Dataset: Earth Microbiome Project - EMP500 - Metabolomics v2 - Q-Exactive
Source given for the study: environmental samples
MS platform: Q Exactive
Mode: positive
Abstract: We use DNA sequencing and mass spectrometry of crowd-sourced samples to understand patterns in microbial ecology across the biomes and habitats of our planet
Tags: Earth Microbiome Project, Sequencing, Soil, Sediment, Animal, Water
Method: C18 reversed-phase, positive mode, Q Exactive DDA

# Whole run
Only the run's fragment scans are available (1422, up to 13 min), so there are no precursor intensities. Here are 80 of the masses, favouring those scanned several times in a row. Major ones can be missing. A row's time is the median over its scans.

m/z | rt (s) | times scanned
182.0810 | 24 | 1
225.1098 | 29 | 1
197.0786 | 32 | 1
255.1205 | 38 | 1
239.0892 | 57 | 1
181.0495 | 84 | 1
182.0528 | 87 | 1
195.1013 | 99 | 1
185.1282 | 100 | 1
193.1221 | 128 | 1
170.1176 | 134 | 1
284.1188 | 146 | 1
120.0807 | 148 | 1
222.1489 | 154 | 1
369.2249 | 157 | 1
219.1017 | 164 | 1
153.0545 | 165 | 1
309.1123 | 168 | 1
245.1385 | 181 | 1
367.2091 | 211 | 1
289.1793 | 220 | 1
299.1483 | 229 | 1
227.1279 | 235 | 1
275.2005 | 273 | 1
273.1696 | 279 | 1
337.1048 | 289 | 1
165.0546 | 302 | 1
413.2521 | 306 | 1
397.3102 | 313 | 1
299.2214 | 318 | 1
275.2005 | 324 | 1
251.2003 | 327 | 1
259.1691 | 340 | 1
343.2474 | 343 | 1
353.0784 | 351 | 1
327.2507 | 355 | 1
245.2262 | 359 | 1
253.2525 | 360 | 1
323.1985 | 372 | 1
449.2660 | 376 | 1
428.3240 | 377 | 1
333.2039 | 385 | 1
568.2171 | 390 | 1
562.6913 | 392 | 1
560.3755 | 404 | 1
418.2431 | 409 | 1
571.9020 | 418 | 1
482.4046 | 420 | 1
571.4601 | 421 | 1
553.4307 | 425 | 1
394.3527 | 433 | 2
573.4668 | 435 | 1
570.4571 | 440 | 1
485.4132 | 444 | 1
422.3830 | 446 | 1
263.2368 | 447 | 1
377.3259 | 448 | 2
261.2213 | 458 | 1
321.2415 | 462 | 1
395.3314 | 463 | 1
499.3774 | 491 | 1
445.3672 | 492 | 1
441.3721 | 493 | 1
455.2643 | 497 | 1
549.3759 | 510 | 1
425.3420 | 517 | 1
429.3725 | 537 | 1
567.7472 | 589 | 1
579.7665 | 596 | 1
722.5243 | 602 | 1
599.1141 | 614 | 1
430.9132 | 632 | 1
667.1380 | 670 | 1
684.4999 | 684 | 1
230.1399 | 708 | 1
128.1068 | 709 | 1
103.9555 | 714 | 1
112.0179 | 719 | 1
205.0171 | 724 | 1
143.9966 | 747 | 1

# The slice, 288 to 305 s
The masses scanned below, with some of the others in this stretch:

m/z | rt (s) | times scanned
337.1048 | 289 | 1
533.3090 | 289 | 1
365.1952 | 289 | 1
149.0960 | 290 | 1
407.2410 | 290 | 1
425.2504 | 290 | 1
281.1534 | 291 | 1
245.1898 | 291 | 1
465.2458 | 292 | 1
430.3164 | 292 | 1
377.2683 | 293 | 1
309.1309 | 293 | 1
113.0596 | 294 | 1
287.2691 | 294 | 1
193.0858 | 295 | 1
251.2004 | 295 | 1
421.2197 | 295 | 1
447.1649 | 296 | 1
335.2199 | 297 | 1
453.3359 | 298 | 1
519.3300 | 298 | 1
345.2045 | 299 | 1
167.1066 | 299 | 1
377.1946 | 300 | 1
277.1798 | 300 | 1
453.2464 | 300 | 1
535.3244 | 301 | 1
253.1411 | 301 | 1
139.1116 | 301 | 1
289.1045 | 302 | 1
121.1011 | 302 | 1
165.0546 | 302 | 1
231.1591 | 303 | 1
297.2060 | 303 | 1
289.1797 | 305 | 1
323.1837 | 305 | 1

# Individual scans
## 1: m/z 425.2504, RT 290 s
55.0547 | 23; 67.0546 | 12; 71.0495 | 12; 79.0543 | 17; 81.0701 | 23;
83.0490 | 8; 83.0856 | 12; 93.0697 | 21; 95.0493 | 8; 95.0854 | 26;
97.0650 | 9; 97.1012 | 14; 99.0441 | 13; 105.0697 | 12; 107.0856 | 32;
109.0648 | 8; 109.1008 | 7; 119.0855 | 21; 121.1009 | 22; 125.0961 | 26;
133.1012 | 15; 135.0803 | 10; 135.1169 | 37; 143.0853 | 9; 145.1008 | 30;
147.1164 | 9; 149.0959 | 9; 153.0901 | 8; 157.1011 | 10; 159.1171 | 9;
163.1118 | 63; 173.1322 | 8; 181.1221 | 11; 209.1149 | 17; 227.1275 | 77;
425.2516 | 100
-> Fragments with one fitting formula: 173.1322 C13H17+, 163.1118 C11H15O+, 159.1171 C12H15+, 157.1011 C12H13+, 149.0959 C10H13O+, 147.1164 C11H15+, 145.1008 C11H13+, 143.0853 C11H11+, 135.1169 C10H15+, 135.0803 C9H11O+, 133.1012 C10H13+, 125.0961 C8H13O+, 119.0855 C9H11+, 109.1008 C8H13+, 109.0648 C7H9O+, 107.0856 C8H11+, 105.0697 C8H9+, 99.0441 C5H7O2+, 97.1012 C7H13+, 97.0650 C6H9O+, 95.0854 C7H11+, 95.0493 C6H7O+, 93.0697 C7H9+, 83.0856 C6H11+, 83.0490 C5H7O+, 81.0701 C6H9+, 79.0543 C6H7+, 71.0495 C4H7O+, 67.0546 C5H7+, 55.0547 C4H7+. Ranked ion formulas (unconfirmed): C21H38NaO7+ 0.15.

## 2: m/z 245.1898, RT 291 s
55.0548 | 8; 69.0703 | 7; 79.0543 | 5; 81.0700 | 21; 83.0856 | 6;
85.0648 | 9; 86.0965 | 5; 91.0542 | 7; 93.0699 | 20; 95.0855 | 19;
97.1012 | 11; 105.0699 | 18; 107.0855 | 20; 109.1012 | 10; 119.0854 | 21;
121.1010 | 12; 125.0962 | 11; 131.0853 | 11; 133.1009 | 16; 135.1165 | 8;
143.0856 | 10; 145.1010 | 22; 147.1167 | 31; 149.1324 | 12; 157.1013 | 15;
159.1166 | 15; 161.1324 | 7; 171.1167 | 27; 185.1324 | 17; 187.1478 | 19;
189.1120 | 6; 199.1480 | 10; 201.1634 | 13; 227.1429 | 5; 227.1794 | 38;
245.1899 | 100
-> Precursor loses H2O to 227.1794, C2H6O to 199.1480. Fragments with one fitting formula: 171.1167 C13H15+, 161.1324 C12H17+, 159.1166 C12H15+, 157.1013 C12H13+, 149.1324 C11H17+, 147.1167 C11H15+, 145.1010 C11H13+, 143.0856 C11H11+, 135.1165 C10H15+, 133.1009 C10H13+, 131.0853 C10H11+, 125.0962 C8H13O+, 119.0854 C9H11+, 109.1012 C8H13+, 107.0855 C8H11+, 105.0699 C8H9+, 97.1012 C7H13+, 95.0855 C7H11+, 93.0699 C7H9+, 91.0542 C7H7+, 85.0648 C5H9O+, 83.0856 C6H11+, 81.0700 C6H9+, 79.0543 C6H7+, 69.0703 C5H9+. Possible markers: 91.0542 (benzyl or tropylium).

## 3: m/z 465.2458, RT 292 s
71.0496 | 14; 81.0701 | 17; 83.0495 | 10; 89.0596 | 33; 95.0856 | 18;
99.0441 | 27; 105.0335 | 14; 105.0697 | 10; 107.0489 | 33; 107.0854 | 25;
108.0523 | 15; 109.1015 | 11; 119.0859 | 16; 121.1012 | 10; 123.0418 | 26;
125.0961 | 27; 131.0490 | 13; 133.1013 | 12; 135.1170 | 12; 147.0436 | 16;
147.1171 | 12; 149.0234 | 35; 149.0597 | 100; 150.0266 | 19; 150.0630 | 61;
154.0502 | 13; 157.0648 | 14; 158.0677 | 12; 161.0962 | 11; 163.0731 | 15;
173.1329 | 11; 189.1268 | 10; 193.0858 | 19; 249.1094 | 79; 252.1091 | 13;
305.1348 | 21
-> Fragments with one fitting formula: 173.1329 C13H17+, 154.0502 C7H8NO3+, 147.1171 C11H15+, 135.1170 C10H15+, 133.1013 C10H13+, 125.0961 C8H13O+, 119.0859 C9H11+, 109.1015 C8H13+, 107.0854 C8H11+, 107.0489 C7H7O+, 105.0697 C8H9+, 99.0441 C5H7O2+, 95.0856 C7H11+, 89.0596 C4H9O2+, 83.0495 C5H7O+, 81.0701 C6H9+, 71.0496 C4H7O+. Possible markers: 89.0596 (polyethylene glycol unit).

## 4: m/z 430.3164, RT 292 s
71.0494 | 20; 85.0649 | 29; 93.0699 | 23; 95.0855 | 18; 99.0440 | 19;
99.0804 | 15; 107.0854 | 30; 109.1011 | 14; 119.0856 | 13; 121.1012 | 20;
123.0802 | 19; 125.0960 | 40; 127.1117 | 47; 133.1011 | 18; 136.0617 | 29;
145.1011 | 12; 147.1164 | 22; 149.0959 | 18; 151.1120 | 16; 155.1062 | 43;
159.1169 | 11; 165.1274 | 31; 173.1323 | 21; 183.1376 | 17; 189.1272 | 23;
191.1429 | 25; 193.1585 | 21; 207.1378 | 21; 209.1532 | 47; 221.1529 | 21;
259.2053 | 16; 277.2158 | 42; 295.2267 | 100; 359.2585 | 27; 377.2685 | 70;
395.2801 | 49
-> Likely formula C23H40O6 ([M+NH4]+, ion C23H44NO6+). This scan alone may not settle the call. Estimated probability 0.84.
Peak formulas, by exact mass: 71.0494 C4H7O+ | 85.0649 C5H9O+ | 93.0699 C7H9+ | 95.0855 C7H11+ | 99.0440 C5H7O2+ | 99.0804 C6H11O+ | 107.0854 C8H11+ | 109.1011 C8H13+ | 119.0856 C9H11+ | 123.0802 C8H11O+ | 125.0960 C8H13O+ | 127.1117 C8H15O+ | 133.1011 C10H13+ | 145.1011 C11H13+ | 147.1164 C11H15+ | 149.0959 C10H13O+ | 151.1120 C10H15O+ | 155.1062 C9H15O2+ | 159.1169 C12H15+ | 165.1274 C11H17O+ | 173.1323 C13H17+ | 183.1376 C11H19O2+ | 189.1272 C13H17O+ | 191.1429 C13H19O+ | 193.1585 C13H21O+ | 207.1378 C13H19O2+ | 209.1532 C13H21O2+ | 221.1529 C14H21O2+ | 295.2267 C18H31O3+ | 359.2585 C23H35O3+ | 377.2685 C23H37O4+ (loss of 2 H2O + NH3) | 395.2801 C23H39O5+ (loss of H2O + NH3)

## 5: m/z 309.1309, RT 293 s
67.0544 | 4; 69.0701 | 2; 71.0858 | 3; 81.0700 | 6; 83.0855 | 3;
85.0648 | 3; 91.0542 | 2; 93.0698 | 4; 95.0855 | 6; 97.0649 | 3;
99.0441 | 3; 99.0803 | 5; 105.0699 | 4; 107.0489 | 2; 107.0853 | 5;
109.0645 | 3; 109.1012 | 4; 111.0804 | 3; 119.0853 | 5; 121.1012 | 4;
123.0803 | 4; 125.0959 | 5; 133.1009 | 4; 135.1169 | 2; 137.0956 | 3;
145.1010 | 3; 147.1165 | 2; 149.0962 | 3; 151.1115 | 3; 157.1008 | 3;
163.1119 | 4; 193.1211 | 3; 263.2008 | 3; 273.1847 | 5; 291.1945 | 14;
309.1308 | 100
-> Best ion formula, uncertain: C14H22NaO6+. Estimated probability 0.56.
Peak formulas, by exact mass: 67.0544 C5H7+ | 69.0701 C5H9+ | 71.0858 C5H11+ | 81.0700 C6H9+ | 83.0855 C6H11+ | 85.0648 C5H9O+ | 91.0542 C7H7+ | 93.0698 C7H9+ | 95.0855 C7H11+ | 97.0649 C6H9O+ | 99.0441 C5H7O2+ | 99.0803 C6H11O+ | 105.0699 C8H9+ | 107.0489 C7H7O+ | 107.0853 C8H11+ | 109.0645 C7H9O+ | 109.1012 C8H13+ | 111.0804 C7H11O+ | 119.0853 C9H11+ | 123.0803 C8H11O+ | 125.0959 C8H13O+ | 133.1009 C10H13+ | 135.1169 C10H15+ | 137.0956 C9H13O+ | 145.1010 C11H13+ | 147.1165 C11H15+ | 149.0962 C10H13O+ | 151.1115 C10H15O+ | 157.1008 C12H13+ | 163.1119 C11H15O+ | 309.1308 precursor

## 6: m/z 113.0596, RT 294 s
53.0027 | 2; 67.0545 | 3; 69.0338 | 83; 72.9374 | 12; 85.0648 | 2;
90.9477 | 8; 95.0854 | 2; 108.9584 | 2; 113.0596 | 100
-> Tentatively (Hydroxyethyl)methacrylate, C=C(C)C(=O)OCCO (C6H10O3, [M+H-H2O]+). Estimated probability 0.70.
Peak formulas, by exact mass: 69.0338 C4H5O+ (loss of C2H4O) | 113.0596 precursor
Structure candidates for C6H10O3 [M+H-H2O]+, most likely first: 0.70 (Hydroxyethyl)methacrylate, C=C(C)C(=O)OCCO | 0.30 none of these

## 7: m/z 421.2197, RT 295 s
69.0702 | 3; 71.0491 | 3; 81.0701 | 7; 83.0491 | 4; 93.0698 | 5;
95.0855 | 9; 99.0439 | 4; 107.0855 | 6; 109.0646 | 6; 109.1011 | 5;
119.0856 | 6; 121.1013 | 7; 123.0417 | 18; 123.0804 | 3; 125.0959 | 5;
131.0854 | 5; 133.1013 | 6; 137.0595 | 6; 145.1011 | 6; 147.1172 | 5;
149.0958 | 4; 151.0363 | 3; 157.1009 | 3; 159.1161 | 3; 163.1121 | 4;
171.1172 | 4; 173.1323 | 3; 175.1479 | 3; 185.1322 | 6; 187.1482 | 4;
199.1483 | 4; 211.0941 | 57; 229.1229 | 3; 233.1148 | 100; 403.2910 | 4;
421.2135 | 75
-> Fragments with one fitting formula: 147.1172 C11H15+, 145.1011 C11H13+, 133.1013 C10H13+, 125.0959 C8H13O+, 119.0856 C9H11+, 109.1011 C8H13+, 109.0646 C7H9O+, 107.0855 C8H11+, 95.0855 C7H11+, 93.0698 C7H9+, 81.0701 C6H9+. Ranked ion formulas (unconfirmed): C21H34NaO7+ 0.27.

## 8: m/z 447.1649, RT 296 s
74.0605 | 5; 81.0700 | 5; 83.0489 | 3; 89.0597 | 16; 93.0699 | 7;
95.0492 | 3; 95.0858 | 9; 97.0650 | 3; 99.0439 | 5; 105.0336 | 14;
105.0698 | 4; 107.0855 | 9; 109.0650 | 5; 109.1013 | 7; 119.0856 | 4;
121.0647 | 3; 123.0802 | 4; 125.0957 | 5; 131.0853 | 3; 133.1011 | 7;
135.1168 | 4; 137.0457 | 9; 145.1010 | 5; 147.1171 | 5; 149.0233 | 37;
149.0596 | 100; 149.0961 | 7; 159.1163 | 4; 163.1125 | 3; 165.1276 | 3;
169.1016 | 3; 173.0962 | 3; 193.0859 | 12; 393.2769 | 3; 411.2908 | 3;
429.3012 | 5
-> Likely formula C23H26O9 ([M+H]+, ion C23H27O9+). Estimated probability 0.75. Likely class: Benzene and substituted derivatives. This scan alone may not settle the call.
Peak formulas, by exact mass: 81.0700 C6H9+ | 89.0597 C4H9O2+ | 93.0699 C7H9+ | 95.0858 C7H11+ | 99.0439 C5H7O2+ | 105.0336 C7H5O+ | 105.0698 C8H9+ | 107.0855 C8H11+ | 109.0650 C7H9O+ | 109.1013 C8H13+ | 119.0856 C9H11+ | 123.0802 C8H11O+ | 125.0957 C8H13O+ | 133.1011 C10H13+ | 135.1168 C10H15+ | 145.1010 C11H13+ | 147.1171 C11H15+ | 149.0233 C8H5O3+ | 149.0596 C9H9O2+ | 149.0961 C10H13O+ | 193.0859 C11H13O3+

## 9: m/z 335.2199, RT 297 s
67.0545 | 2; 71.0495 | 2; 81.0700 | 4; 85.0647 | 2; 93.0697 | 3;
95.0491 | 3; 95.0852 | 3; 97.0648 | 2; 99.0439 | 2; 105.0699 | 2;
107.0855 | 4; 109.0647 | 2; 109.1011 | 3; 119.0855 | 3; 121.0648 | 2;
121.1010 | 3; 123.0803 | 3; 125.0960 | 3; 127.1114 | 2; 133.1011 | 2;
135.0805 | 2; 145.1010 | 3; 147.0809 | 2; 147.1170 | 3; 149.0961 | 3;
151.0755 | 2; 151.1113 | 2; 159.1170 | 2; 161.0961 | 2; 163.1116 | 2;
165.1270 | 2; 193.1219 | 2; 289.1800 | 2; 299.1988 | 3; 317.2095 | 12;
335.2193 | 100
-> Best ion formula, uncertain: C18H32NaO4+. This scan alone may not settle the call. Estimated probability 0.74.
Peak formulas, by exact mass: 67.0545 C5H7+ | 71.0495 C4H7O+ | 81.0700 C6H9+ | 85.0647 C5H9O+ | 93.0697 C7H9+ | 95.0491 C6H7O+ | 95.0852 C7H11+ | 97.0648 C6H9O+ | 99.0439 C5H7O2+ | 105.0699 C8H9+ | 107.0855 C8H11+ | 109.0647 C7H9O+ | 109.1011 C8H13+ | 119.0855 C9H11+ | 121.0648 C8H9O+ | 123.0803 C8H11O+ | 125.0960 C8H13O+ | 127.1114 C8H15O+ | 133.1011 C10H13+ | 135.0805 C9H11O+ | 145.1010 C11H13+ | 147.0809 C10H11O+ | 147.1170 C11H15+ | 149.0961 C10H13O+ | 151.0755 C9H11O2+ | 151.1113 C10H15O+ | 159.1170 C12H15+ | 161.0961 C11H13O+ | 163.1116 C11H15O+ | 165.1270 C11H17O+ | 193.1219 C12H17O2+ | 317.2095 C18H30NaO3+ (loss of H2O) | 335.2193 precursor

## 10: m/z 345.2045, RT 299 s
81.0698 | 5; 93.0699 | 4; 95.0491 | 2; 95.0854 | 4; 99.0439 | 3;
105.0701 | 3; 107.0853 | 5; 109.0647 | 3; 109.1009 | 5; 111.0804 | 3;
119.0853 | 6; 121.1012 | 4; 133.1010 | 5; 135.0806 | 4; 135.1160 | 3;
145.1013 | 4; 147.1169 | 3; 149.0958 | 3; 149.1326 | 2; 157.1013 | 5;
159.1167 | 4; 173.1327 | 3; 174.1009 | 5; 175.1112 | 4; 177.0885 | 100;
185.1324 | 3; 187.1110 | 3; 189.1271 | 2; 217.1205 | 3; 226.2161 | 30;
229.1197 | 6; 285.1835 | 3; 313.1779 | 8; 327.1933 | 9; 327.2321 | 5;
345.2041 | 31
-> Ion formula C21H29O4+; adduct and structure open. This scan alone may not settle the call. Some main peaks are unassigned, so the spectrum may be mixed.

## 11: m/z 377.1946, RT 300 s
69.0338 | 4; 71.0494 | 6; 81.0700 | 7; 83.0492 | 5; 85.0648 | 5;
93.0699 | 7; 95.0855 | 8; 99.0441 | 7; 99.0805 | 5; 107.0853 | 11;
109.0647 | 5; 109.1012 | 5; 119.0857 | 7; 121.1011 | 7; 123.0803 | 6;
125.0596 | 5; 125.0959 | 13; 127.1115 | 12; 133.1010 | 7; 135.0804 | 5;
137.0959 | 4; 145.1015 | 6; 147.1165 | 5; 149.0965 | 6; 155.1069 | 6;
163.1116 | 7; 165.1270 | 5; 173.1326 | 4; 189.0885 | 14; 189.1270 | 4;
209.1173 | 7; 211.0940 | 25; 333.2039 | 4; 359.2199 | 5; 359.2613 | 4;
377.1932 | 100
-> Best ion formula, uncertain: C19H30NaO6+. Another ion of the same compound would help confirm this. Estimated probability 0.83.
Peak formulas, by exact mass: 69.0338 C4H5O+ | 71.0494 C4H7O+ | 81.0700 C6H9+ | 83.0492 C5H7O+ | 85.0648 C5H9O+ | 93.0699 C7H9+ | 95.0855 C7H11+ | 99.0441 C5H7O2+ | 99.0805 C6H11O+ | 107.0853 C8H11+ | 109.0647 C7H9O+ | 109.1012 C8H13+ | 119.0857 C9H11+ | 123.0803 C8H11O+ | 125.0596 C7H9O2+ | 125.0959 C8H13O+ | 127.1115 C8H15O+ | 133.1010 C10H13+ | 135.0804 C9H11O+ | 137.0959 C9H13O+ | 145.1015 C11H13+ | 147.1165 C11H15+ | 149.0965 C10H13O+ | 155.1069 C9H15O2+ | 163.1116 C11H15O+ | 165.1270 C11H17O+ | 173.1326 C13H17+ | 189.0885 C10H14NaO2+ | 189.1270 C13H17O+ | 209.1173 C12H17O3+ | 211.0940 C9H16NaO4+ | 333.2039 C18H30NaO4+ (loss of CO2) | 377.1932 precursor

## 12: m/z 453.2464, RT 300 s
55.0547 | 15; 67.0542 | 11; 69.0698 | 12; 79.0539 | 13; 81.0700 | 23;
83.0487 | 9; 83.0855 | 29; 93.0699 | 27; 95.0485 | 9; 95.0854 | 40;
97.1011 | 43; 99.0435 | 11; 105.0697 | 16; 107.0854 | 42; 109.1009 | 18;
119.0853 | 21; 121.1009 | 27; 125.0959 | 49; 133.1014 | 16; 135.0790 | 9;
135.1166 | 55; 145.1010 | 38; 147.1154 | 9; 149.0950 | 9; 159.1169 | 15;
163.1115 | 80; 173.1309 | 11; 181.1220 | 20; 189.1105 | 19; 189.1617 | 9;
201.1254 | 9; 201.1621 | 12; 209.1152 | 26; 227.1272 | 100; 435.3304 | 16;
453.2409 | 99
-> Possibly a dimer of the ion at 227.1272. Fragments with one fitting formula: 163.1115 C11H15O+, 159.1169 C12H15+, 145.1010 C11H13+, 135.1166 C10H15+, 133.1014 C10H13+, 125.0959 C8H13O+, 119.0853 C9H11+, 109.1009 C8H13+, 107.0854 C8H11+, 105.0697 C8H9+, 99.0435 C5H7O2+, 97.1011 C7H13+, 95.0854 C7H11+, 93.0699 C7H9+, 83.0855 C6H11+, 83.0487 C5H7O+, 81.0700 C6H9+, 79.0539 C6H7+, 69.0698 C5H9+, 67.0542 C5H7+, 55.0547 C4H7+. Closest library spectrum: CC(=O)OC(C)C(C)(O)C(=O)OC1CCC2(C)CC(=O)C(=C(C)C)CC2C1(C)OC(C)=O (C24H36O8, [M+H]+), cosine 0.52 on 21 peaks; too weak to name it. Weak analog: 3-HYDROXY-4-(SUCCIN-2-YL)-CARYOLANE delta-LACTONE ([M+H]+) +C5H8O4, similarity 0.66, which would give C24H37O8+.

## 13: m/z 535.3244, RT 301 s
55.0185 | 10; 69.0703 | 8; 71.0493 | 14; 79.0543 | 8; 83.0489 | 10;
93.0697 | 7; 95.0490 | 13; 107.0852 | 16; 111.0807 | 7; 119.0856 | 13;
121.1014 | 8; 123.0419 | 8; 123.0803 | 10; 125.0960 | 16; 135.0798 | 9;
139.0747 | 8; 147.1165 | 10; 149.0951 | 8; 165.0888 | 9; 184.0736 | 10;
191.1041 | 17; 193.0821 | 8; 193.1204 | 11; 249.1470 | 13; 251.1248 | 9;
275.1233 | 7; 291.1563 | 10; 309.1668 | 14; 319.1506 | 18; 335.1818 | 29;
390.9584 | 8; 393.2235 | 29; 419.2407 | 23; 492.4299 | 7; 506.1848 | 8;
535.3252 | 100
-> Fragments with one fitting formula: 147.1165 C11H15+, 125.0960 C8H13O+, 123.0803 C8H11O+, 119.0856 C9H11+, 111.0807 C7H11O+, 107.0852 C8H11+, 95.0490 C6H7O+, 93.0697 C7H9+, 83.0489 C5H7O+, 79.0543 C6H7+, 71.0493 C4H7O+, 69.0703 C5H9+. Ranked ion formulas (unconfirmed): C28H48NaO8+ 0.18.

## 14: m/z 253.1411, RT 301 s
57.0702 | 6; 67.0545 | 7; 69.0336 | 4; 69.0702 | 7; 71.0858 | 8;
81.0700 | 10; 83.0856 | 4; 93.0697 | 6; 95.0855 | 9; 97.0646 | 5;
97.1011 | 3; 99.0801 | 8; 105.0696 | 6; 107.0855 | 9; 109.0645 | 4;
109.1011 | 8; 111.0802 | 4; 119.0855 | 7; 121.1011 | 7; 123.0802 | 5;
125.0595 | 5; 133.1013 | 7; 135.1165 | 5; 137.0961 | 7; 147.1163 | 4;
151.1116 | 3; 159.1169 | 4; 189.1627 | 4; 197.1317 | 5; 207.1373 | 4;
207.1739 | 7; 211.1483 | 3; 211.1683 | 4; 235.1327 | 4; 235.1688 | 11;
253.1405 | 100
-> Best ion formula, uncertain: C12H22NaO4+. Estimated probability 0.87.
Peak formulas, by exact mass: 57.0702 C4H9+ | 67.0545 C5H7+ | 69.0336 C4H5O+ | 69.0702 C5H9+ | 71.0858 C5H11+ | 81.0700 C6H9+ | 83.0856 C6H11+ | 93.0697 C7H9+ | 95.0855 C7H11+ | 97.0646 C6H9O+ | 97.1011 C7H13+ | 99.0801 C6H11O+ | 105.0696 C8H9+ | 107.0855 C8H11+ | 109.0645 C7H9O+ | 109.1011 C8H13+ | 111.0802 C7H11O+ | 119.0855 C9H11+ | 123.0802 C8H11O+ | 125.0595 C7H9O2+ | 133.1013 C10H13+ | 135.1165 C10H15+ | 137.0961 C9H13O+ | 147.1163 C11H15+ | 151.1116 C10H15O+ | 159.1169 C12H15+ | 253.1405 precursor
Structure candidates for C12H22O4 [M+Na]+, most likely first: 0.11 Dodecanedioic acid, O=C(O)CCCCCCCCCCC(=O)O | 0.89 none of these

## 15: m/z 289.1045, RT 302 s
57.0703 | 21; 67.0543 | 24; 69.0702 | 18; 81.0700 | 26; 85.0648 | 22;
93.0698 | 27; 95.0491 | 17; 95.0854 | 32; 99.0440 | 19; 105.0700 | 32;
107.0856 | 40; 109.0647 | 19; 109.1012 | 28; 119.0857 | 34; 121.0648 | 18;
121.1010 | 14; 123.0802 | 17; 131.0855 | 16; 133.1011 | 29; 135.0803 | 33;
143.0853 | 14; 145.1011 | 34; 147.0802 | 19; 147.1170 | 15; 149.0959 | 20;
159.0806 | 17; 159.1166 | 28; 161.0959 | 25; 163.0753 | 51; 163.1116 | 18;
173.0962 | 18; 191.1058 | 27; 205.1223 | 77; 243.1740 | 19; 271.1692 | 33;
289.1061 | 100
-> Fragments with one fitting formula: 163.1116 C11H15O+, 159.1166 C12H15+, 149.0959 C10H13O+, 147.1170 C11H15+, 145.1011 C11H13+, 143.0853 C11H11+, 135.0803 C9H11O+, 133.1011 C10H13+, 131.0855 C10H11+, 123.0802 C8H11O+, 121.0648 C8H9O+, 119.0857 C9H11+, 109.1012 C8H13+, 109.0647 C7H9O+, 107.0856 C8H11+, 105.0700 C8H9+, 99.0440 C5H7O2+, 95.0854 C7H11+, 95.0491 C6H7O+, 93.0698 C7H9+, 85.0648 C5H9O+, 81.0700 C6H9+, 69.0702 C5H9+, 67.0543 C5H7+, 57.0703 C4H9+.

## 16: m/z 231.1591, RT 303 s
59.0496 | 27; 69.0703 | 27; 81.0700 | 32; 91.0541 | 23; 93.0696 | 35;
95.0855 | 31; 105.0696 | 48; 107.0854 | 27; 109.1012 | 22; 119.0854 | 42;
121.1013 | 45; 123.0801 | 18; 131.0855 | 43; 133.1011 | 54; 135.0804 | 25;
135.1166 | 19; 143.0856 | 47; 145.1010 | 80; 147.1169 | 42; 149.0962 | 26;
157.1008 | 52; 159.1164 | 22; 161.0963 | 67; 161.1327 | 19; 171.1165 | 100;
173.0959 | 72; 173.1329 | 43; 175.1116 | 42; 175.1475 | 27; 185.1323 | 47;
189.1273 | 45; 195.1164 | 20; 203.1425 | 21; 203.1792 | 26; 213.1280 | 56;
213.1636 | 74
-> Best ion formula, uncertain: C12H23O4+. The call may need more than this one scan. Estimated probability 0.79.
Peak formulas, by exact mass: 59.0496 C3H7O+ | 69.0703 C5H9+ | 81.0700 C6H9+ | 91.0541 C7H7+ | 93.0696 C7H9+ | 95.0855 C7H11+ | 105.0696 C8H9+ | 107.0854 C8H11+ | 109.1012 C8H13+ | 119.0854 C9H11+ | 123.0801 C8H11O+ | 131.0855 C10H11+ | 133.1011 C10H13+ | 135.0804 C9H11O+ | 135.1166 C10H15+ | 143.0856 C11H11+ | 145.1010 C11H13+ | 147.1169 C11H15+ | 149.0962 C10H13O+ | 159.1164 C12H15+ | 161.0963 C11H13O+

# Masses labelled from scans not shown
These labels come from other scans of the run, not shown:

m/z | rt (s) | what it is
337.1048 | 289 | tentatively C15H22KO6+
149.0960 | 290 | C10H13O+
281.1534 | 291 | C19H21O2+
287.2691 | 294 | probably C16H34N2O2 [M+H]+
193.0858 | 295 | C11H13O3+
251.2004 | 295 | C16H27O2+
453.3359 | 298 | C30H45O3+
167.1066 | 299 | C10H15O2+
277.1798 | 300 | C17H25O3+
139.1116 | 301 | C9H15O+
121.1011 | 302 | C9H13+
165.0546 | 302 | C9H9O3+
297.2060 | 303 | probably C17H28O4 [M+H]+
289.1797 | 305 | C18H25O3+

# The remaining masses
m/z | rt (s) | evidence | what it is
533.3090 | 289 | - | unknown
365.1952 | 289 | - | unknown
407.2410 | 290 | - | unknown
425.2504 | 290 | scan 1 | unknown
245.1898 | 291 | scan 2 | unknown
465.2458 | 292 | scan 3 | unknown
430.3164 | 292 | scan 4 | probably C23H40O6 [M+NH4]+
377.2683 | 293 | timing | probably [M+H-2H2O]+ of the molecule that gives 430.3164 (C23H40O6)
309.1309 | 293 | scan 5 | tentatively C14H22NaO6+
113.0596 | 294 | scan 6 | tentatively (Hydroxyethyl)methacrylate, C6H10O3 [M+H-H2O]+, usually a lab contaminant
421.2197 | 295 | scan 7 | unknown
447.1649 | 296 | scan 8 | probably C23H26O9 [M+H]+
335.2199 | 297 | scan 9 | tentatively C18H32NaO4+
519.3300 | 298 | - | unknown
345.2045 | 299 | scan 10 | probably C21H29O4+ (the spectrum may be mixed)
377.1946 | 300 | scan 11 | tentatively C19H30NaO6+
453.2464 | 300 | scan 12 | unknown
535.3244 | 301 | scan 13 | unknown
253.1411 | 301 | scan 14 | tentatively C12H22NaO4+
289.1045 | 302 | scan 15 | unknown
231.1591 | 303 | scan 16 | tentatively C12H23O4+
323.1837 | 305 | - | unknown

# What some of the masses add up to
- At 292 s, 2 masses probably come from one molecule, C23H40O6: 430.3164 [M+NH4]+ and 377.2683 [M+H-2H2O]+.